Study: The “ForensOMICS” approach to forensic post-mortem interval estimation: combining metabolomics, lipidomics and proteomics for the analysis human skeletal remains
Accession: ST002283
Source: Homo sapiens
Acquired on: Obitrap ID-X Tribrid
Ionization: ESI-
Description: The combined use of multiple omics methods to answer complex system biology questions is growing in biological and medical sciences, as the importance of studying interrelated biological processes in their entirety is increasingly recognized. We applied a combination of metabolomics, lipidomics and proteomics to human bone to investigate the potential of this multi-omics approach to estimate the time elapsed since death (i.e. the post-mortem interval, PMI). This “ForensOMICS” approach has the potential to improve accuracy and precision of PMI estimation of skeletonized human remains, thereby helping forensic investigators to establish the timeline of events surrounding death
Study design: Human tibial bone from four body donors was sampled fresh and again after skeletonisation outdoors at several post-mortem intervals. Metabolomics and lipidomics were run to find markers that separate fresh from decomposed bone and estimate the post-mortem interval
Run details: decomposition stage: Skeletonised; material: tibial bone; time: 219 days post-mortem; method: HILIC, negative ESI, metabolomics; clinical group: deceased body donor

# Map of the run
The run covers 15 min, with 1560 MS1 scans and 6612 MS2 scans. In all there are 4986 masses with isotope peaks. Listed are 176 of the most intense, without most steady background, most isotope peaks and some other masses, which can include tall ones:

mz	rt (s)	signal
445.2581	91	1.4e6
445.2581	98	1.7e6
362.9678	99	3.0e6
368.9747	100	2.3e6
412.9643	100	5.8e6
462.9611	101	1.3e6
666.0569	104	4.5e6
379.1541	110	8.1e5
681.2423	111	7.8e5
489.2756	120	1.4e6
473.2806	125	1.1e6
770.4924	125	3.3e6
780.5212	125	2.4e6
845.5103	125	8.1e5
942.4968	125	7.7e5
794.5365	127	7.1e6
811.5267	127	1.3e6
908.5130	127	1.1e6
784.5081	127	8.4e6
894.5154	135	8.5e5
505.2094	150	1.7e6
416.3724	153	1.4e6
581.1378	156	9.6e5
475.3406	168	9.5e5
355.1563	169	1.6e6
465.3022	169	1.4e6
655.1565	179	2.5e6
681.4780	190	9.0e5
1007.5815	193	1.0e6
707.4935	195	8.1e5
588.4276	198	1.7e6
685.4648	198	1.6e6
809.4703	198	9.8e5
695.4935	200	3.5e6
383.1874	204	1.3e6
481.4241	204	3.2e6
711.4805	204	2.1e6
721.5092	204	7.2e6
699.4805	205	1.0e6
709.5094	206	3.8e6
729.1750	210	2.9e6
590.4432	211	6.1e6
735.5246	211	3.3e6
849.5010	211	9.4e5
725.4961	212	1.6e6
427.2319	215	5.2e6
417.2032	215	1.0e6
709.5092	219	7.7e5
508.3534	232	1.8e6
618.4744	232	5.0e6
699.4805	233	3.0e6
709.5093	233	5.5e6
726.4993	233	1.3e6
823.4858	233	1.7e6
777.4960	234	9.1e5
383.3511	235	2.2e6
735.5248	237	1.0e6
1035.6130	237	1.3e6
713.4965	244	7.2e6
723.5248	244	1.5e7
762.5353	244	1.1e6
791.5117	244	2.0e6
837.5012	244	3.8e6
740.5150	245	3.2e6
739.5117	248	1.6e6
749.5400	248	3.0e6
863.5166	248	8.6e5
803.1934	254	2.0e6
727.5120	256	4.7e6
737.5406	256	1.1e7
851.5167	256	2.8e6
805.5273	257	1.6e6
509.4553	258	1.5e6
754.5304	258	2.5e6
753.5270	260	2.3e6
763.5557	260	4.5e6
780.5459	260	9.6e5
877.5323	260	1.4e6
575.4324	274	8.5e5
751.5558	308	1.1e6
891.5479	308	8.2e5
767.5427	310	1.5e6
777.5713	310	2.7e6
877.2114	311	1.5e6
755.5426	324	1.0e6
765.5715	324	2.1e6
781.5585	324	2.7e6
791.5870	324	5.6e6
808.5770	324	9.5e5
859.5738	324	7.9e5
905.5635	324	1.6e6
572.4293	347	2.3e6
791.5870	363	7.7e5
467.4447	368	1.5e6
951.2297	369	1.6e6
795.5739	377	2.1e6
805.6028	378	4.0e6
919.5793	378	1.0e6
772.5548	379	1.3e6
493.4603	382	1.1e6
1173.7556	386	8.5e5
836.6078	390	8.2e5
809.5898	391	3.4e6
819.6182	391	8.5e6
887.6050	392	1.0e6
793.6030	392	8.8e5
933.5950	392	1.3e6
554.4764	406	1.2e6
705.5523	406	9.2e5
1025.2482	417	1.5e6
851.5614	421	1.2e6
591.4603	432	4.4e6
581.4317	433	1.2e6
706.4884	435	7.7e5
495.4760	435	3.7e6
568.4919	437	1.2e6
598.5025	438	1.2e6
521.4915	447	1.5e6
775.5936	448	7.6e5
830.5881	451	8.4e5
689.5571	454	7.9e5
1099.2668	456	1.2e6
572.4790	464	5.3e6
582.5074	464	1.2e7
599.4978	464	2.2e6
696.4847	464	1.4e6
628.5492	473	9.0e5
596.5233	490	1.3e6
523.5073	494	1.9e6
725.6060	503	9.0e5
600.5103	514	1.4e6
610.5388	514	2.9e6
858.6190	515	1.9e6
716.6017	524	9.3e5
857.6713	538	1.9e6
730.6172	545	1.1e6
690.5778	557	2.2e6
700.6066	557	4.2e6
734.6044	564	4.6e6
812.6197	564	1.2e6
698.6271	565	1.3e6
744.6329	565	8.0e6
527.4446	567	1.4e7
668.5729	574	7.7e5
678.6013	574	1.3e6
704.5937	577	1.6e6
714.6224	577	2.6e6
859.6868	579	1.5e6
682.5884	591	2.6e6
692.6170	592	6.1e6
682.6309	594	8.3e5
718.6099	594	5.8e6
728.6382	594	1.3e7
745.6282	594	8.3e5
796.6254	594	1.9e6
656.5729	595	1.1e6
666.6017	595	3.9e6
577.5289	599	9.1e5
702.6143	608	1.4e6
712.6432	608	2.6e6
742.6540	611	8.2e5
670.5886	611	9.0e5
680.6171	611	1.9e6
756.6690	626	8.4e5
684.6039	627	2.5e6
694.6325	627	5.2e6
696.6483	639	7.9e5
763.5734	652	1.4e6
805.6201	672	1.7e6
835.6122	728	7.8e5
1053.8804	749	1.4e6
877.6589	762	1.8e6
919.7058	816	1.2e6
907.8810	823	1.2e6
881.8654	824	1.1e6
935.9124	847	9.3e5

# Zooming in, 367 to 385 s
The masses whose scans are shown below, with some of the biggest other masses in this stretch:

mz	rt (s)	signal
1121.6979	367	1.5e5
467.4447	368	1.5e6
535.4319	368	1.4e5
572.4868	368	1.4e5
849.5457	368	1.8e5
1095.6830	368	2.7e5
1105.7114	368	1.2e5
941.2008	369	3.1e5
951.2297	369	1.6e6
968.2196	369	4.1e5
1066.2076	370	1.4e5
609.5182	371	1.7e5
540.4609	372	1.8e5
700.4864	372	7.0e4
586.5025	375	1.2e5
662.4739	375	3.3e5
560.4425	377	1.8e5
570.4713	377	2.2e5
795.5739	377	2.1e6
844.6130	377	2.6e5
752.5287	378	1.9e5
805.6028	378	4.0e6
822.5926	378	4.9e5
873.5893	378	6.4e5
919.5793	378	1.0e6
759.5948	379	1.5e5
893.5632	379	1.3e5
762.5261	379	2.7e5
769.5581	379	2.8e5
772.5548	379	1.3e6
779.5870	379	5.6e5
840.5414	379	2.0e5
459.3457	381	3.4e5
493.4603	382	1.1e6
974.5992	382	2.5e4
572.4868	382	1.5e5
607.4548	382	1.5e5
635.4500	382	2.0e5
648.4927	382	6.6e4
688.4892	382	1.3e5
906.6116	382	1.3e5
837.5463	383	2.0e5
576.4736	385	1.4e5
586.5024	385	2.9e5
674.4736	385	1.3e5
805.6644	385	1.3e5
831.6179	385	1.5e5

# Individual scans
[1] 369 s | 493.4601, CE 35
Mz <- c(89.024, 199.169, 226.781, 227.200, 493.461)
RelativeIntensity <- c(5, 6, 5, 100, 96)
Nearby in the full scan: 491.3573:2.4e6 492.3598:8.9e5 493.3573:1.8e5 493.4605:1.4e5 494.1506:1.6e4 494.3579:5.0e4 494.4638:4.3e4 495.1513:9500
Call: Ion formula probably C32H61O3-. Estimated probability 0.53. The spectrum may be mixed.
Fragment ions: 89.024 = C3H5O3-; 199.169 = C12H23O2-; 227.200 = C14H27O2-; 493.461 = C32H61O3- (precursor)
Candidates for C32H62O3 [M-H]-, with the chance of each: 26% [(Z,12R)-12-hydroxyoctadec-9-enyl] tetradecanoate, CCCCCCCCCCCCCC(=O)OCCCCCCCCC=CCC(O)CCCCCC; 8% dodecanoyl icosanoate, CCCCCCCCCCCCCCCCCCCC(=O)OC(=O)CCCCCCCCCCC; 5% 14-hydroxytetradecyl (Z)-octadec-9-enoate, CCCCCCCCC=CCCCCCCCC(=O)OCCCCCCCCCCCCCCO; 61% something else

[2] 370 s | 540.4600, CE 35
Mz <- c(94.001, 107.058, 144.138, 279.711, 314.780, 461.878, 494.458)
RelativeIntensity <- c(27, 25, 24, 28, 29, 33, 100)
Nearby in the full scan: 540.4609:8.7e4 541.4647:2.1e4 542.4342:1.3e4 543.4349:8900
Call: Ion formula probably C32H62NO5-. This scan alone may not settle the call. Estimated probability 0.86.
Fragment ions: 144.138 = C8H18NO-; 494.458 = C31H60NO3-

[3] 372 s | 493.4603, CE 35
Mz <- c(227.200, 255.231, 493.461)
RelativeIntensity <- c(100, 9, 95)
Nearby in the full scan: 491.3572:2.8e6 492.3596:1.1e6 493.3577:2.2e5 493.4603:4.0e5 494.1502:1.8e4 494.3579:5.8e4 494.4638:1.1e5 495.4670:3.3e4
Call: Ion formula probably C32H61O3-. Estimated probability 0.62.
Fragment ions: 227.200 = C14H27O2-; 255.231 = C16H31O2-; 493.461 = C32H61O3- (precursor)
Candidates for C32H62O3 [M-H]-, with the chance of each: 42% [(Z,12R)-12-hydroxyoctadec-9-enyl] tetradecanoate, CCCCCCCCCCCCCC(=O)OCCCCCCCCC=CCC(O)CCCCCC; 4% 14-hydroxytetradecyl (Z)-octadec-9-enoate, CCCCCCCCC=CCCCCCCCC(=O)OCCCCCCCCCCCCCCO; 54% something else

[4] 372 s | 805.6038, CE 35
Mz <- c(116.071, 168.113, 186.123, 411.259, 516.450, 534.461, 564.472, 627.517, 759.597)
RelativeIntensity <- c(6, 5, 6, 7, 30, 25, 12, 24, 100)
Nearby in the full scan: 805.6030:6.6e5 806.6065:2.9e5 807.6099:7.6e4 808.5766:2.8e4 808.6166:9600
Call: Ion formula probably C45H81N4O8-. Estimated probability 0.54.
Fragment ions: 116.071 = C5H10NO2-; 168.113 = C8H14N3O-; 186.123 = C8H16N3O2-; 411.259 = C20H35N4O5-; 516.450 = C32H58N3O2-; 534.461 = C32H60N3O3-; 759.597 = C44H79N4O6-

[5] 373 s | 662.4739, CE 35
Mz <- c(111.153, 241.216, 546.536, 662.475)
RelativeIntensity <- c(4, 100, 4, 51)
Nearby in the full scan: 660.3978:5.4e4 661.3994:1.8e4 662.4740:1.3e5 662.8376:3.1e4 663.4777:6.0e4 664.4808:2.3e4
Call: Ion C35H69NO8P-, likely [M-H]- of C35H70NO8P; structure open. Estimated probability 0.72. Class: Glycerophospholipids.
Fragment ions: 241.216 = C15H29O2-; 662.475 = C35H69NO8P- (precursor)

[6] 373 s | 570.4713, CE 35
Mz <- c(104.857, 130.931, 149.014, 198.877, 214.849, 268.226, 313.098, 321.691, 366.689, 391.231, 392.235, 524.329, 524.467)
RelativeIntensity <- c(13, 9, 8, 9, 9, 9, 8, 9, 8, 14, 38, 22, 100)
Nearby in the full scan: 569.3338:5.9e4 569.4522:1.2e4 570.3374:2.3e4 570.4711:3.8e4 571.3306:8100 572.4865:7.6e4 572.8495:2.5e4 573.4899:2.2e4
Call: Ion formula probably C33H64NO6-. Estimated probability 0.71.
Fragment ions: 268.226 = C16H30NO2-; 524.467 = C32H62NO4-

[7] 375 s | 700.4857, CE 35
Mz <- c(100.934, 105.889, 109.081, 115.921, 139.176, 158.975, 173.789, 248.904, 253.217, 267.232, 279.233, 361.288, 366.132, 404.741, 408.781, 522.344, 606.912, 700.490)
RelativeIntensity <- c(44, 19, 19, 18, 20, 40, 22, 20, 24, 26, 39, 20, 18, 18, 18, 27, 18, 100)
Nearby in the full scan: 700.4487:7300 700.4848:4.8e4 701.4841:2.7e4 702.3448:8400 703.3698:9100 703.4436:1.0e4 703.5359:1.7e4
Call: Ion formula probably C38H71NO8P-. This scan alone may not settle the call. Some main peaks are unassigned, so the spectrum may be mixed.

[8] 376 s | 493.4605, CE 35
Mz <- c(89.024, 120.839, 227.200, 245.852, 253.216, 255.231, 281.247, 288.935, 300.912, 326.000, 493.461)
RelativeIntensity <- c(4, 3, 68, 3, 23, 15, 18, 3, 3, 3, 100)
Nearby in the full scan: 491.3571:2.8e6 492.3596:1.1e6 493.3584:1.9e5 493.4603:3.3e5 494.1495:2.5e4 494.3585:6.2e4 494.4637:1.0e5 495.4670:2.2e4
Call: Ion formula probably C32H61O3-. Estimated probability 0.62.
Fragment ions: 89.024 = C3H5O3-; 227.200 = C14H27O2-; 253.216 = C16H29O2-; 255.231 = C16H31O2-; 281.247 = C18H33O2-; 493.461 = C32H61O3- (precursor)
Candidates for C32H62O3 [M-H]-, with the chance of each: 42% [(Z,12R)-12-hydroxyoctadec-9-enyl] tetradecanoate, CCCCCCCCCCCCCC(=O)OCCCCCCCCC=CCC(O)CCCCCC; 4% 14-hydroxytetradecyl (Z)-octadec-9-enoate, CCCCCCCCC=CCCCCCCCC(=O)OCCCCCCCCCCCCCCO; 54% something else

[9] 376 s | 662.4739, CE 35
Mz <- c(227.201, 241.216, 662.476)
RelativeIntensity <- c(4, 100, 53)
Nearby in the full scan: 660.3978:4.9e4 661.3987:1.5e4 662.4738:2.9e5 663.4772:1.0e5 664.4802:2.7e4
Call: phosphatidylethanolamine; PE 15:0_15:0; C35H70NO8P; [M-H]-.
Fragment ions: 227.201 = C14H27O2-; 241.216 = C15H29O2-; 662.476 = C35H69NO8P- (precursor)

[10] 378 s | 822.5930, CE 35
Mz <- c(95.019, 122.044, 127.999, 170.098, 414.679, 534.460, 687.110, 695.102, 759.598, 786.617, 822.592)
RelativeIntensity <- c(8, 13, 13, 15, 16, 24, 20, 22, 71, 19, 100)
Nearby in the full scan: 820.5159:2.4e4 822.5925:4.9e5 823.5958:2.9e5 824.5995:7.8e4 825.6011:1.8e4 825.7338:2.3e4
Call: Elutes with scan 4, and the two masses fit one molecule, C44H80N4O6, as [M+HCOO]- there and [M+NO3]- here. Without that clue: Ion formula probably C43H84NO13-. This ion alone may not settle the call.

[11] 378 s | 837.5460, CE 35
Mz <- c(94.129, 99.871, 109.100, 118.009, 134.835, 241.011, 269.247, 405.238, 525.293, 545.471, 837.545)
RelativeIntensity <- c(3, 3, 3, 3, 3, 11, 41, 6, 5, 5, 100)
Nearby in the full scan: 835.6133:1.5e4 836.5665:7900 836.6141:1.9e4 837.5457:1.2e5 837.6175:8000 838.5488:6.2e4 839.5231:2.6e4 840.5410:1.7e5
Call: The fragments point to phosphatidylinositol: PI 17:0_17:0, C43H83O13P, [M-H]-.
Fragment ions: 241.011 = C6H10O8P-; 269.247 = C17H33O2-; 545.471 = C32H66O4P-; 837.545 = C43H82O13P- (precursor)

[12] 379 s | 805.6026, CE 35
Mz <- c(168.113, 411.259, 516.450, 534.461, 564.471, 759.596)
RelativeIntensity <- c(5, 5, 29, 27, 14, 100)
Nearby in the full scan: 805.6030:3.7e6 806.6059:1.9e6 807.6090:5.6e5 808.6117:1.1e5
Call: Ion formula probably C45H81N4O8-. Estimated probability 0.54.
Fragment ions: 168.113 = C8H14N3O-; 411.259 = C20H35N4O5-; 516.450 = C32H58N3O2-; 759.596 = C44H79N4O6-

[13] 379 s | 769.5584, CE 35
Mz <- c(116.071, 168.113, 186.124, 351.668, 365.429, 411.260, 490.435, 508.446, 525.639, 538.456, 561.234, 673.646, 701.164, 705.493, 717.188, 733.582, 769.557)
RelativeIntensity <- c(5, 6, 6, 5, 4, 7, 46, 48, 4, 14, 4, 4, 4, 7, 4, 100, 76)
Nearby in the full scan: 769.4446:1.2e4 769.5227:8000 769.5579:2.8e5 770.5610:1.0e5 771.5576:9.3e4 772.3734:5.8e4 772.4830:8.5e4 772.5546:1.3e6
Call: Precursor loses HCl to 733.582.

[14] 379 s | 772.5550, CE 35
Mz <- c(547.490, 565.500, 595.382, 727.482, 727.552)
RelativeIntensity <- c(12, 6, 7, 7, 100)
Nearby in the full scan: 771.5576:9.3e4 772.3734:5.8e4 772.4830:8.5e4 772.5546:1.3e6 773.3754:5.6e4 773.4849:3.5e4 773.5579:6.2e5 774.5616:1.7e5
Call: Ion formula C42H78NO11-; adduct and structure open. Estimated probability 0.92. Class: Sphingolipids.
Fragment ions: 565.500 = C39H65O2-

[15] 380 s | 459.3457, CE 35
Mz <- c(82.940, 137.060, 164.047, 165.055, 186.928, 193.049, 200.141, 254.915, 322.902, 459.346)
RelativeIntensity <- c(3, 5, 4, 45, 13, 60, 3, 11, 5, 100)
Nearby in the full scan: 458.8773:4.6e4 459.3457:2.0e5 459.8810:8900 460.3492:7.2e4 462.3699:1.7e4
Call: Ion C29H47O4-, likely [M-H]- of C29H48O4; structure open. Estimated probability 0.97. Class: Prenol lipids.
Fragment ions: 137.060 = C8H9O2-; 165.055 = C9H9O3-; 193.049 = C10H9O4-; 459.346 = C29H47O4- (precursor)

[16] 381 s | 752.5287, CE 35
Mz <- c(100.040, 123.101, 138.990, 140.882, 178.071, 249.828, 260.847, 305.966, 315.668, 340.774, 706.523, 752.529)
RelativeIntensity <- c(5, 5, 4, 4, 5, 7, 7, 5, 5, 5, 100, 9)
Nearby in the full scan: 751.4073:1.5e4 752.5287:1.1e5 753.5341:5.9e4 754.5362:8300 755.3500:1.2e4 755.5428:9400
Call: Ion formula C42H74NO10-; adduct and structure open. Estimated probability 1.00. Class: Prenol lipids.
Fragment ions: 100.040 = C4H6NO2-; 178.071 = C6H12NO5-; 706.523 = C41H72NO8-; 752.529 = C42H74NO10- (precursor)

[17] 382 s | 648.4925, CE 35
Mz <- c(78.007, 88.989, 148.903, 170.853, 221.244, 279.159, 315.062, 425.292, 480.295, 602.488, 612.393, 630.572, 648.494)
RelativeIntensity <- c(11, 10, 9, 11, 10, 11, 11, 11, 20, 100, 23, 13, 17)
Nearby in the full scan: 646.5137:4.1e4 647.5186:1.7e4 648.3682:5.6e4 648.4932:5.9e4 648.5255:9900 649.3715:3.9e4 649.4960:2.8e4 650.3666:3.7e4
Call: Ion formula C37H66N3O6-; adduct and structure open. Estimated probability 0.97. Class: Prenol lipids. This scan alone may not settle the call. The spectrum may be mixed.
Fragment ions: 279.159 = C16H23O4-; 425.292 = C24H41O6-; 602.488 = C36H64N3O4-; 648.494 = C37H66N3O6- (precursor)

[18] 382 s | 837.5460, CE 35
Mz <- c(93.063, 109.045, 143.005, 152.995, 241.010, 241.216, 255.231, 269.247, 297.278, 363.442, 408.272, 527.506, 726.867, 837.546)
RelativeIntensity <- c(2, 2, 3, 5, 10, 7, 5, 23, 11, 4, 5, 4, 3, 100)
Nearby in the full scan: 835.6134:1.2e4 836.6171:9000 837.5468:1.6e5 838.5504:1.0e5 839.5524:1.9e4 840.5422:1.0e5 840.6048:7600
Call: Fragments are those of a phosphatidylinositol. Mass fits PI 17:0_17:0, C43H83O13P, as [M-H]-.
Fragment ions: 152.995 = C3H6O5P-; 241.010 = C6H10O8P-; 241.216 = C15H29O2-; 255.231 = C16H31O2-; 269.247 = C17H33O2-; 297.278 = C19H37O2-; 527.506 = C33H67O4-; 837.546 = C43H82O13P- (precursor)

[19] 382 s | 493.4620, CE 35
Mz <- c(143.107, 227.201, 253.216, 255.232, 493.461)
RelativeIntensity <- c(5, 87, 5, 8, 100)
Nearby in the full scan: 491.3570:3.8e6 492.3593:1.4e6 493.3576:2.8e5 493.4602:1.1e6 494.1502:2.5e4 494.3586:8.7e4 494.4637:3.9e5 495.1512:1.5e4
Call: Ion formula probably C32H61O3-. Estimated probability 0.62.
Fragment ions: 143.107 = C8H15O2-; 227.201 = C14H27O2-; 253.216 = C16H29O2-; 255.232 = C16H31O2-; 493.461 = C32H61O3- (precursor)
Candidates for C32H62O3 [M-H]-, with the chance of each: 42% [(Z,12R)-12-hydroxyoctadec-9-enyl] tetradecanoate, CCCCCCCCCCCCCC(=O)OCCCCCCCCC=CCC(O)CCCCCC; 4% 14-hydroxytetradecyl (Z)-octadec-9-enoate, CCCCCCCCC=CCCCCCCCC(=O)OCCCCCCCCCCCCCCO; 54% something else

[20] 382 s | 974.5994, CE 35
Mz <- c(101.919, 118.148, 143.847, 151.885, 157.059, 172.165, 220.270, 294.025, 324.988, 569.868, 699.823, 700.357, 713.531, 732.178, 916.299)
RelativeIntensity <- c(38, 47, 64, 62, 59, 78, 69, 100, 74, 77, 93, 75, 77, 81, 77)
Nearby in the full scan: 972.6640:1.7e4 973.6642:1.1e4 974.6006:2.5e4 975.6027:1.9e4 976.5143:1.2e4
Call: Ion formula probably C48H89NNaO17-. This ion alone may not settle the call. Some main peaks are unassigned, so the spectrum may be mixed.

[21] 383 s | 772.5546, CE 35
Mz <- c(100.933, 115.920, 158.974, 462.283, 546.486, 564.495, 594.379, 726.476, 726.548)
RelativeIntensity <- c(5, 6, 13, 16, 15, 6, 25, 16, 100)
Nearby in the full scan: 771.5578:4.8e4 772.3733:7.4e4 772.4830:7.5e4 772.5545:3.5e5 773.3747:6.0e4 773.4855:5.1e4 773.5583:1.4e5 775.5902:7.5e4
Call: Ion formula C42H78NO11-; adduct and structure open. Estimated probability 0.98. Class: Sphingolipids.
Fragment ions: 546.486 = C35H64NO3-; 564.495 = C35H66NO4-; 594.379 = C29H56NO11-; 726.548 = C41H76NO9-

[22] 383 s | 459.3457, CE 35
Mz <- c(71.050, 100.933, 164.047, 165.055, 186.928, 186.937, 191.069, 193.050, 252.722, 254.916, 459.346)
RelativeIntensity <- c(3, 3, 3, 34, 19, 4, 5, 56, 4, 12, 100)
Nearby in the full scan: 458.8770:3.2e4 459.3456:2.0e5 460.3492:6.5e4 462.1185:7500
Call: Ion C29H47O4-, likely [M-H]- of C29H48O4; structure open. Estimated probability 0.96. Class: Prenol lipids.
Fragment ions: 71.050 = C4H7O-; 165.055 = C9H9O3-; 191.069 = C11H11O3-; 193.050 = C10H9O4-; 459.346 = C29H47O4- (precursor)

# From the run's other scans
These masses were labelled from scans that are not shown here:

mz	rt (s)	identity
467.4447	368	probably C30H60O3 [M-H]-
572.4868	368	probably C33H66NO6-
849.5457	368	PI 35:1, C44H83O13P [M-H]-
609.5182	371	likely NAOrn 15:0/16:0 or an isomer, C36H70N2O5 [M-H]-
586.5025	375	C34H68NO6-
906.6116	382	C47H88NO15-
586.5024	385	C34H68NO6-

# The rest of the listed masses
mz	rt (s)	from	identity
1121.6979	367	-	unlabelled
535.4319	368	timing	probably [M-H+HCOONa]- of the molecule that gives 467.4447 (C30H60O3)
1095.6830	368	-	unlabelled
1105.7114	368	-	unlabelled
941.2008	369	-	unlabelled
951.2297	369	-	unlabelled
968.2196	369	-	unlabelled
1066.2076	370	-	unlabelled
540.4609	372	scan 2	tentatively C32H62NO5-
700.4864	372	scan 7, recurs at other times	tentatively C38H71NO8P- (the spectrum may be mixed) (perhaps background, or a peak's tail)
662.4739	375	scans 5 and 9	PE 15:0_15:0, C35H70NO8P [M-H]-
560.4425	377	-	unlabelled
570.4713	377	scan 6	tentatively C33H64NO6-
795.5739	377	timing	probably [M+Cl]- of the molecule that gives 805.6028 (tentatively C44H80N4O6)
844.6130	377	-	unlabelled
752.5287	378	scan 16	C42H74NO10-
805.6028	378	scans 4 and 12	tentatively C45H81N4O8-, which with 759.5948, 795.5739 and 873.5893 fits [M+HCOO]- of C44H80N4O6
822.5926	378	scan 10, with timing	tentatively C43H84NO13-, though it may just be [M+NO3]- of the molecule that gives 805.6028 (tentatively C44H80N4O6)
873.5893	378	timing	probably [M+HCOO+HCOONa]- of the molecule that gives 805.6028 (tentatively C44H80N4O6)
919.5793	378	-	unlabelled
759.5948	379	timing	probably [M-H]- of the molecule that gives 805.6028 (tentatively C44H80N4O6)
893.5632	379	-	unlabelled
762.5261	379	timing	probably [M+Cl]- of the molecule that gives 772.5548 (C41H77NO9)
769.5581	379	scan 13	unlabelled
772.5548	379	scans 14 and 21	C42H78NO11-, which with 762.5261 and 840.5414 fits [M+HCOO]- of C41H77NO9
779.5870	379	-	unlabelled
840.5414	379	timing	probably [M+HCOO+HCOONa]- of the molecule that gives 772.5548 (C41H77NO9)
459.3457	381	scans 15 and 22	probably C29H48O4 [M-H]-
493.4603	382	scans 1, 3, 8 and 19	tentatively C32H61O3- (the spectrum may be mixed)
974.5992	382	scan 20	tentatively C48H89NNaO17- (the spectrum may be mixed)
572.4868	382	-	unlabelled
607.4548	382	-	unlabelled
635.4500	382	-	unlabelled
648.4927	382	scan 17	probably C37H66N3O6- (the spectrum may be mixed)
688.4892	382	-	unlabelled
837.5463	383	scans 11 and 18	PI 17:0_17:0, C43H83O13P [M-H]-
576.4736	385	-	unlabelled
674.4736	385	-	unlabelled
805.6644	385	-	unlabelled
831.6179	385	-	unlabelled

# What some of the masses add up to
- At 368 s, 2 masses probably come from one molecule, C30H60O3: 467.4447 [M-H]- and 535.4319 [M-H+HCOONa]-.
- At 378 s, 4 masses probably come from one molecule, C44H80N4O6: 805.6028 [M+HCOO]-, 759.5948 [M-H]-, 795.5739 [M+Cl]- and 873.5893 [M+HCOO+HCOONa]-.
- At 379 s, 3 masses probably come from one molecule, C41H77NO9: 772.5548 [M+HCOO]-, 762.5261 [M+Cl]- and 840.5414 [M+HCOO+HCOONa]-.